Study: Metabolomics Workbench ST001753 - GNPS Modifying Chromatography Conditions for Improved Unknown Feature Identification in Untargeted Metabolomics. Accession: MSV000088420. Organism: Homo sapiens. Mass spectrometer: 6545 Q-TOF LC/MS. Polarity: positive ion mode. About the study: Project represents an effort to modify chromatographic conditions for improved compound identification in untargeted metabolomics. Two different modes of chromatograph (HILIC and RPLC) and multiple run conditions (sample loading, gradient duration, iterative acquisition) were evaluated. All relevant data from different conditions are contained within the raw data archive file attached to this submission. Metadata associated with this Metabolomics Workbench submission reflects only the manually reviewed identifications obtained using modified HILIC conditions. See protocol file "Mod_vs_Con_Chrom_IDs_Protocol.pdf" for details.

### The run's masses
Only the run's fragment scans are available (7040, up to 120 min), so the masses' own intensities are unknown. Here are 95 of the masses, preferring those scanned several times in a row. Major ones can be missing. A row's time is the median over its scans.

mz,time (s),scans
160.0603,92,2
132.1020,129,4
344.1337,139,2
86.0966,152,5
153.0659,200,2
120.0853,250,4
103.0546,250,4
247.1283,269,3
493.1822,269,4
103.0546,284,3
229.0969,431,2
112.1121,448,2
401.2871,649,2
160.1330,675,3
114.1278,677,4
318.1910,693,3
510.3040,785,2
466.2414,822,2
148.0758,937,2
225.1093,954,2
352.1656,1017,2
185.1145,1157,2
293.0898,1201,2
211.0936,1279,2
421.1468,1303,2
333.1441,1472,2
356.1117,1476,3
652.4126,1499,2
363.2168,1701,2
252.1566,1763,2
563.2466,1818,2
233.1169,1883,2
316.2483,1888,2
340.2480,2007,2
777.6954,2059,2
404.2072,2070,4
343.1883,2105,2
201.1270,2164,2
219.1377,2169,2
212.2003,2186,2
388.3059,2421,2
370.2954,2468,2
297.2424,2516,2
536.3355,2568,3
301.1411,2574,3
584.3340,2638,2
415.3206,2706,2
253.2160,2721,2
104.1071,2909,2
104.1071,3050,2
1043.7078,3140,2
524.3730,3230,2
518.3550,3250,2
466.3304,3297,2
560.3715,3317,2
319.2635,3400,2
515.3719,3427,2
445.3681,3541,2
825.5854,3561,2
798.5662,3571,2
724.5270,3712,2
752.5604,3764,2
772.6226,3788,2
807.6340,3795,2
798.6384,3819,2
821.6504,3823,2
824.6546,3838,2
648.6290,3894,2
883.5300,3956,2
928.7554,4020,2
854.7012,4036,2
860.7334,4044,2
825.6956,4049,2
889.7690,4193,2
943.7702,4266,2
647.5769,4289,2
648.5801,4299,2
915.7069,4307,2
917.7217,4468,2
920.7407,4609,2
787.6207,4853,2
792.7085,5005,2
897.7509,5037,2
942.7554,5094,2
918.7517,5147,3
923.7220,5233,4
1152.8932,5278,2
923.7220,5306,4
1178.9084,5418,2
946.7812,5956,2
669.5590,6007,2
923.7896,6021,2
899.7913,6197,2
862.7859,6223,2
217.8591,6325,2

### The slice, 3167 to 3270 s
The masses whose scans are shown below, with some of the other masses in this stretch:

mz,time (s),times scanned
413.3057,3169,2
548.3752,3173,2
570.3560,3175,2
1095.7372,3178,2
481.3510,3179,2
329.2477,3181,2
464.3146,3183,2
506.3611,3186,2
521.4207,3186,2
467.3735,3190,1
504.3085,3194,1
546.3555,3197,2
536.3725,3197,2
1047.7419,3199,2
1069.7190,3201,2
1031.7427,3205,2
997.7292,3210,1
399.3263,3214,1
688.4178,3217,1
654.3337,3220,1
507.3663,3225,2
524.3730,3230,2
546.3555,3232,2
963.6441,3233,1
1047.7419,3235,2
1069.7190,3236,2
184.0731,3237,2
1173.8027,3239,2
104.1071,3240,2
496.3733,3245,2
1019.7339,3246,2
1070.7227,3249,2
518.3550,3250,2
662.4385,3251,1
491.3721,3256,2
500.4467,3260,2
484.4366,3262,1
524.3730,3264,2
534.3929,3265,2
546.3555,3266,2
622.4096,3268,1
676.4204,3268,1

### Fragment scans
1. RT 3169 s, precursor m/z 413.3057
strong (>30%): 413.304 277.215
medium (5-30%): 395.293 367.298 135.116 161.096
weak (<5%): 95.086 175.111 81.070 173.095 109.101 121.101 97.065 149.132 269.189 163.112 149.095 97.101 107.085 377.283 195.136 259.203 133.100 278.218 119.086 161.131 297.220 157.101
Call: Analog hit: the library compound | CC(CCC(=O)O)C1CCC2C3=CC=C4CC(=O)CCC4(C)C3CCC21C | [M+H]+ | delta +42.0470 | +C3H6. That gives C27H40O3 ([M+H]+). The link is tentative.
Assigned peaks:
m/z 413.304 C27H41O3+ precursor
m/z 395.293 C27H39O2+ loss of H2O
m/z 377.283 C27H37O+ loss of 2 H2O
m/z 277.215 C18H29O2+
m/z 175.111 C12H15O+
m/z 173.095 C12H13O+
m/z 163.112 C11H15O+
m/z 161.131 C12H17+
m/z 161.096 C11H13O+
m/z 157.101 C12H13+
m/z 149.132 C11H17+
m/z 149.095 C10H13O+
m/z 135.116 C10H15+
m/z 133.100 C10H13+
m/z 121.101 C9H13+
m/z 119.086 C9H11+
m/z 107.085 C8H11+
m/z 97.065 C6H9O+
m/z 95.086 C7H11+

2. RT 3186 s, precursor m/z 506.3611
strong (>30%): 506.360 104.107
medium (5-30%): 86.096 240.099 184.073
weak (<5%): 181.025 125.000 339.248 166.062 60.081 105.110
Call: Lipid LPC O-18:2 (C26H52NO6P, [M+H]+); chains and positions are not fixed. Confidence 0.92.
Assigned peaks:
m/z 506.360 C26H53NO6P+ precursor
m/z 240.099 C8H19NO5P+
m/z 184.073 C5H15NO4P+
m/z 181.025 C5H10O5P+
m/z 166.062 C5H13NO3P+
m/z 125.000 C2H6O4P+
m/z 104.107 C5H14NO+
m/z 86.096 C5H12N+
m/z 60.081 C3H10N+

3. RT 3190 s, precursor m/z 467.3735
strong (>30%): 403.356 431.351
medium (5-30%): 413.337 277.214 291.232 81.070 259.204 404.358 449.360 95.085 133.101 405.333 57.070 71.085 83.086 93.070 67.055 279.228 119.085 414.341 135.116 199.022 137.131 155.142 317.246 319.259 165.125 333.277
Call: Ion C28H51O5+, likely [M+H]+ of C28H50O5; structure open. Confidence 0.82.
Assigned peaks:
m/z 449.360 C28H49O4+ loss of H2O
m/z 431.351 C28H47O3+ loss of 2 H2O
m/z 403.356 C27H47O2+ loss of CH2O2 + H2O
m/z 333.277 C22H37O2+
m/z 291.232 C19H31O2+
m/z 277.214 C18H29O2+
m/z 155.142 C10H19O+
m/z 133.101 C10H13+
m/z 119.085 C9H11+
m/z 95.085 C7H11+
m/z 93.070 C7H9+
m/z 83.086 C6H11+
m/z 81.070 C6H9+
m/z 71.085 C5H11+
m/z 67.055 C5H7+
m/z 57.070 C4H9+

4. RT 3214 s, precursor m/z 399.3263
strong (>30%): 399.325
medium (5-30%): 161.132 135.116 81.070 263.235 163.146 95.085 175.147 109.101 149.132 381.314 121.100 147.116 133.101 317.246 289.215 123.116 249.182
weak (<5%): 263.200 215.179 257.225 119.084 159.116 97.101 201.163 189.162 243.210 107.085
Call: Ion C27H43O2+, likely [M+H-2H2O]+ of C27H46O4; structure open. Confidence 0.73. Likely class: Steroids and steroid derivatives.
Assigned peaks:
m/z 399.325 C27H43O2+ precursor
m/z 381.314 C27H41O+ loss of H2O
m/z 317.246 C21H33O2+ loss of C6H10
m/z 289.215 C19H29O2+
m/z 263.235 C18H31O+
m/z 263.200 C17H27O2+
m/z 257.225 C19H29+
m/z 243.210 C18H27+
m/z 215.179 C16H23+
m/z 201.163 C15H21+
m/z 175.147 C13H19+
m/z 161.132 C12H17+
m/z 159.116 C12H15+
m/z 149.132 C11H17+
m/z 147.116 C11H15+
m/z 135.116 C10H15+
m/z 133.101 C10H13+
m/z 123.116 C9H15+
m/z 121.100 C9H13+
m/z 109.101 C8H13+
m/z 107.085 C8H11+
m/z 97.101 C7H13+
m/z 95.085 C7H11+
m/z 81.070 C6H9+
Ranked candidates:
3beta,7beta-Dihydroxy-5beta-cholestan-26-oic acid, CC(CCCC(C)C1CCC2C3C(O)CC4CC(O)CCC4(C)C3CCC12C)C(=O)O as [M+H-2H2O]+, p=21%
3-hydroxy-5-cholestenoic acid, CC(CCCC(C)C1CCC2C3CC=C4CC(O)CCC4(C)C3CCC12C)C(=O)O as [M+H-H2O]+, p=20%
none of these, p=59%

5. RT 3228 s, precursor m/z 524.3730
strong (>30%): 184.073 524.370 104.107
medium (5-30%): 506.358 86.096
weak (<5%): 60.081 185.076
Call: LPC 18:0, C26H54NO7P, [M+H]+; lysophosphatidylcholine by its class-specific fragments.
Assigned peaks:
m/z 524.370 C26H55NO7P+ precursor
m/z 506.358 C26H53NO6P+ loss of H2O
m/z 184.073 C5H15NO4P+
m/z 104.107 C5H14NO+
m/z 86.096 C5H12N+

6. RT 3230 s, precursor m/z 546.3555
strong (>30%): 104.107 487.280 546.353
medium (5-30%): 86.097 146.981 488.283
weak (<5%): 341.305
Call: Elutes with scan 5, and the two masses fit one molecule, C26H54NO7P, as [M+H]+ there and [M+Na]+ here. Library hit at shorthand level: LPC 18:0 | C26H54NO7P | [M+Na]+.
Assigned peaks:
m/z 546.353 C26H54NNaO7P+ precursor
m/z 487.280 C23H45NaO7P+ loss of C3H9N
m/z 341.305 C21H41O3+
m/z 146.981 C2H5NaO4P+
m/z 104.107 C5H14NO+
m/z 86.097 C5H12N+

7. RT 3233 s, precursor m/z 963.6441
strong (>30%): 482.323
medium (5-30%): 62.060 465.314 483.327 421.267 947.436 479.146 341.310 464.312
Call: The ion is C46H97N2O14P2+. Confidence 0.95. Likely class: Glycerophospholipids.
Assigned peaks:
m/z 482.323 C23H49NO7P+
m/z 464.312 C23H47NO6P+
m/z 421.267 C23H37N2O5+
m/z 62.060 C2H8NO+

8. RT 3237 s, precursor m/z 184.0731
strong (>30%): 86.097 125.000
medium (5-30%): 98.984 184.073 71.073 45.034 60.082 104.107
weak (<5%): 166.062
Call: The ion is C5H15NO4P+. Confidence 1.00.
Assigned peaks:
m/z 184.073 C5H15NO4P+ precursor
m/z 125.000 C2H6O4P+ loss of C3H9N
m/z 104.107 C5H14NO+ loss of HPO3
m/z 98.984 H4O4P+ loss of C5H11N
m/z 86.097 C5H12N+ loss of H3PO4
m/z 45.034 C2H5O+

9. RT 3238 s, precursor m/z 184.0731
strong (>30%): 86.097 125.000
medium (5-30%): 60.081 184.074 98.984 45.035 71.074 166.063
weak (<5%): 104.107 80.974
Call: The ion is C5H15NO4P+. Confidence 1.00.
Assigned peaks:
m/z 184.074 C5H15NO4P+ precursor
m/z 166.063 C5H13NO3P+ loss of H2O
m/z 125.000 C2H6O4P+ loss of C3H9N
m/z 98.984 H4O4P+ loss of C5H11N
m/z 86.097 C5H12N+ loss of H3PO4
m/z 60.081 C3H10N+

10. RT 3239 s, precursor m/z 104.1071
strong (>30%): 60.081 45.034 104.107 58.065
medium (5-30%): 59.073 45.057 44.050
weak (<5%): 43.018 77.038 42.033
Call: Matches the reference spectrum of Choline. Formula C5H14NO, ion [M]+, structure C[N+](C)(C)CCO. A positional isomer or stereoisomer could give the same spectrum.
Assigned peaks:
m/z 104.107 C5H14NO+ precursor
m/z 60.081 C3H10N+ protonated trimethylamine
m/z 58.065 C3H8N+ dimethyliminium
m/z 45.034 C2H5O+ loss of C3H9N
m/z 44.050 C2H6N+ loss of C3H8O
m/z 43.018 C2H3O+

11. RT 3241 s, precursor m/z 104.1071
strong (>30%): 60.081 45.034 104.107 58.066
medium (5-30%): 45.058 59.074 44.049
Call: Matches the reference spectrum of Choline. Formula C5H14NO, ion [M]+, structure C[N+](C)(C)CCO. Stereochemistry is not determined. Compound class: Organonitrogen compounds.
Assigned peaks:
m/z 104.107 C5H14NO+ precursor
m/z 60.081 C3H10N+ protonated trimethylamine
m/z 58.066 C3H8N+ dimethyliminium
m/z 45.034 C2H5O+ loss of C3H9N
m/z 44.049 C2H6N+ loss of C3H8O

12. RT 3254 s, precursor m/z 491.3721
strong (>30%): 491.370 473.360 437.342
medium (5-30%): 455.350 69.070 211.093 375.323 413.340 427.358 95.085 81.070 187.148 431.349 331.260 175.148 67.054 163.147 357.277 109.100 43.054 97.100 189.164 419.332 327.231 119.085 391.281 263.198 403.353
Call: The ion is C30H51O5+. Confidence 0.94.
Assigned peaks:
m/z 491.370 C30H51O5+ precursor
m/z 473.360 C30H49O4+ loss of H2O
m/z 455.350 C30H47O3+ loss of 2 H2O
m/z 437.342 C30H45O2+ loss of 3 H2O
m/z 427.358 C29H47O2+ loss of CH2O2 + H2O
m/z 413.340 C28H45O2+ loss of C2H6O3
m/z 357.277 C24H37O2+
m/z 189.164 C14H21+
m/z 187.148 C14H19+
m/z 175.148 C13H19+
m/z 163.147 C12H19+
m/z 119.085 C9H11+
m/z 109.100 C8H13+
m/z 97.100 C7H13+
m/z 95.085 C7H11+
m/z 81.070 C6H9+
m/z 69.070 C5H9+
m/z 67.054 C5H7+
m/z 43.054 C3H7+

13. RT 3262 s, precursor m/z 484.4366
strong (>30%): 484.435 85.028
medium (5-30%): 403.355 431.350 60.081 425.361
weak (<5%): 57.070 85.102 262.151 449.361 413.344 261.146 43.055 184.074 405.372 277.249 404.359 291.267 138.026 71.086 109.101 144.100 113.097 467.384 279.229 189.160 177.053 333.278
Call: [M+H]+ of CAR 22:0, C29H57NO4 (rule-based lipid annotation). The spectrum gives chain length, not branching or attachment site.
Assigned peaks:
m/z 484.435 C29H58NO4+ precursor
m/z 425.361 C26H49O4+ loss of C3H9N
m/z 403.355 C27H47O2+
m/z 85.102 C6H13+
m/z 85.028 C4H5O2+
m/z 60.081 C3H10N+
m/z 57.070 C4H9+

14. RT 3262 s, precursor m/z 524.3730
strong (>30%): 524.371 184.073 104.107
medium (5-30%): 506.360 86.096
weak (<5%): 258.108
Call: Lipid: LPC 18:0 (C26H54NO7P, [M+H]+). Branching and the place of the chain on the backbone are not determined.
Assigned peaks:
m/z 524.371 C26H55NO7P+ precursor
m/z 506.360 C26H53NO6P+ loss of H2O
m/z 184.073 C5H15NO4P+
m/z 104.107 C5H14NO+
m/z 86.096 C5H12N+

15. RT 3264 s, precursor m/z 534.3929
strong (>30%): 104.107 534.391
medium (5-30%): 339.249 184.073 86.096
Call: The ion is C28H57NO6P+. Confidence 0.99. Likely class: Glycerophospholipids.
Assigned peaks:
m/z 534.391 C28H57NO6P+ precursor
m/z 184.073 C5H15NO4P+
m/z 104.107 C5H14NO+
m/z 86.096 C5H12N+

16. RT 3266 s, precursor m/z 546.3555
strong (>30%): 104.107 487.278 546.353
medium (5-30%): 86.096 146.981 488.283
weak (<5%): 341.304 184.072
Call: Elutes with scan 14, and the two masses fit one molecule, C26H54NO7P, as [M+H]+ there and [M+Na]+ here. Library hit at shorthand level: LPC 18:0 | C26H54NO7P | [M+Na]+. Branching and the place of the chain on the backbone are not determined. Belongs to lysophosphatidylcholine.
Assigned peaks:
m/z 546.353 C26H54NNaO7P+ precursor
m/z 487.278 C23H45NaO7P+ loss of C3H9N
m/z 341.304 C21H41O3+
m/z 146.981 C2H5NaO4P+
m/z 104.107 C5H14NO+
m/z 86.096 C5H12N+

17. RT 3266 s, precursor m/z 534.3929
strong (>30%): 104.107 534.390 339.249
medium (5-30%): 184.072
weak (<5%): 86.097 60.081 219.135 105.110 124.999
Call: The ion is C28H57NO6P+. Confidence 0.99. Likely class: Glycerophospholipids.
Assigned peaks:
m/z 534.390 C28H57NO6P+ precursor
m/z 184.072 C5H15NO4P+
m/z 104.107 C5H14NO+

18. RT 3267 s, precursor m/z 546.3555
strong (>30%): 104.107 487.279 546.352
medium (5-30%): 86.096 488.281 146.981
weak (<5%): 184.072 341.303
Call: Comes out with scan 14, and the two masses fit one molecule, C26H54NO7P, as [M+H]+ there and [M+Na]+ here. C26H54NO7P, seen as [M+Na]+: LPC 18:0. Branching and the place of the chain on the backbone are not determined. Compound class: lysophosphatidylcholine.
Assigned peaks:
m/z 546.352 C26H54NNaO7P+ precursor
m/z 487.279 C23H45NaO7P+ loss of C3H9N
m/z 341.303 C21H41O3+
m/z 146.981 C2H5NaO4P+
m/z 104.107 C5H14NO+
m/z 86.096 C5H12N+

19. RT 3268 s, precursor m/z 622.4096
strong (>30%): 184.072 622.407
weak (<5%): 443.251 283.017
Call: The ion is C31H61NO9P+. Confidence 0.97. Likely class: Glycerophospholipids.
Assigned peaks:
m/z 622.407 C31H61NO9P+ precursor
m/z 184.072 C5H15NO4P+

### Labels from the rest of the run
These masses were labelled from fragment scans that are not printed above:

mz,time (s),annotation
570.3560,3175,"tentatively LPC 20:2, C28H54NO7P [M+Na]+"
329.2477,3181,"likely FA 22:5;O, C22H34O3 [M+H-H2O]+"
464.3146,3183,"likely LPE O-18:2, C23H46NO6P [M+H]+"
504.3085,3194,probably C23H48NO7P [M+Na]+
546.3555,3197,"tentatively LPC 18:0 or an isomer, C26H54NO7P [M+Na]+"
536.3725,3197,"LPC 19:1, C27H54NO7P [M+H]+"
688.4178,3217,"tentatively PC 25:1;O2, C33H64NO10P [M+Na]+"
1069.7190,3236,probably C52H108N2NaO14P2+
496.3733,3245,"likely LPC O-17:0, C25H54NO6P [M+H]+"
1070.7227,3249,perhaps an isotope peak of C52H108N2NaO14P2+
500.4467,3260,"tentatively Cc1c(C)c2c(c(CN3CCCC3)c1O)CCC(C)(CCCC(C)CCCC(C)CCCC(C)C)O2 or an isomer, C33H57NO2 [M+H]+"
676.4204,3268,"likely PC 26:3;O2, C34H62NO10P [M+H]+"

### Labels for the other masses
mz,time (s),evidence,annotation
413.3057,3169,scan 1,probably C27H40O3 [M+H]+
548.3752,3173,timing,probably [M+H]+ of the molecule that gives 570.3560 (tentatively LPC 20:2)
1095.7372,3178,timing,probably [2M+H]+ of the molecule that gives 570.3560 (tentatively LPC 20:2)
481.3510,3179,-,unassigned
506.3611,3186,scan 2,"LPC O-18:2, C26H52NO6P [M+H]+"
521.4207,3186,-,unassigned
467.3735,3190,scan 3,probably C28H50O5 [M+H]+
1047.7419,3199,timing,probably [2M+H]+ of the molecule that gives 546.3555 (tentatively LPC 18:0 or an isomer)
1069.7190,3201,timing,probably [2M+Na]+ of the molecule that gives 546.3555 (tentatively LPC 18:0 or an isomer)
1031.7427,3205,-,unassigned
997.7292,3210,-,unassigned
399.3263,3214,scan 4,probably C27H46O4 [M+H-2H2O]+
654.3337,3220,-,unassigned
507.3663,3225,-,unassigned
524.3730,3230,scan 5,"LPC 18:0, C26H54NO7P [M+H]+"
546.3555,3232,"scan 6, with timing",probably [M+Na]+ of the molecule that gives 524.3730 (LPC 18:0)
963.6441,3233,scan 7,C46H97N2O14P2+
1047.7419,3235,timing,probably [2M+H]+ of the molecule that gives 524.3730 (LPC 18:0)
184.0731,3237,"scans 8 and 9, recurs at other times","C5H15NO4P+ (perhaps background, or a peak's tail)"
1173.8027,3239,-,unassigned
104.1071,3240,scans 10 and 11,"putatively Choline, C5H14NO [M]+"
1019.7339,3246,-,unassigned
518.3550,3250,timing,probably [M+Na]+ of the molecule that gives 496.3733 (likely LPC O-17:0)
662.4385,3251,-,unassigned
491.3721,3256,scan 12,C30H51O5+
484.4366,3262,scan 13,"CAR 22:0, C29H57NO4 [M+H]+"
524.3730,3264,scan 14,"LPC 18:0, C26H54NO7P [M+H]+"
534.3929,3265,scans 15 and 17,C28H57NO6P+
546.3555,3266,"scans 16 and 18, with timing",probably [M+Na]+ of the molecule that gives 524.3730 (LPC 18:0)
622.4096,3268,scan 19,C31H61NO9P+

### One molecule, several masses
- At 3175 s, 3 masses probably come from one molecule, tentatively LPC 20:2 (C28H54NO7P): 570.3560 [M+Na]+, 548.3752 [M+H]+ and 1095.7372 [2M+H]+.
- At 3197 s, 3 masses probably come from one molecule, tentatively LPC 18:0 or an isomer (C26H54NO7P): 546.3555 [M+Na]+, 1047.7419 [2M+H]+ and 1069.7190 [2M+Na]+.
- At 3230 s, 3 masses probably come from one molecule, LPC 18:0 (C26H54NO7P): 524.3730 [M+H]+, 546.3555 [M+Na]+ and 1047.7419 [2M+H]+.
- At 3245 s, 2 masses probably come from one molecule, likely LPC O-17:0 (C25H54NO6P): 496.3733 [M+H]+ and 518.3550 [M+Na]+.
- At 3264 s, 2 masses probably come from one molecule, LPC 18:0 (C26H54NO7P): 524.3730 [M+H]+ and 546.3555 [M+Na]+.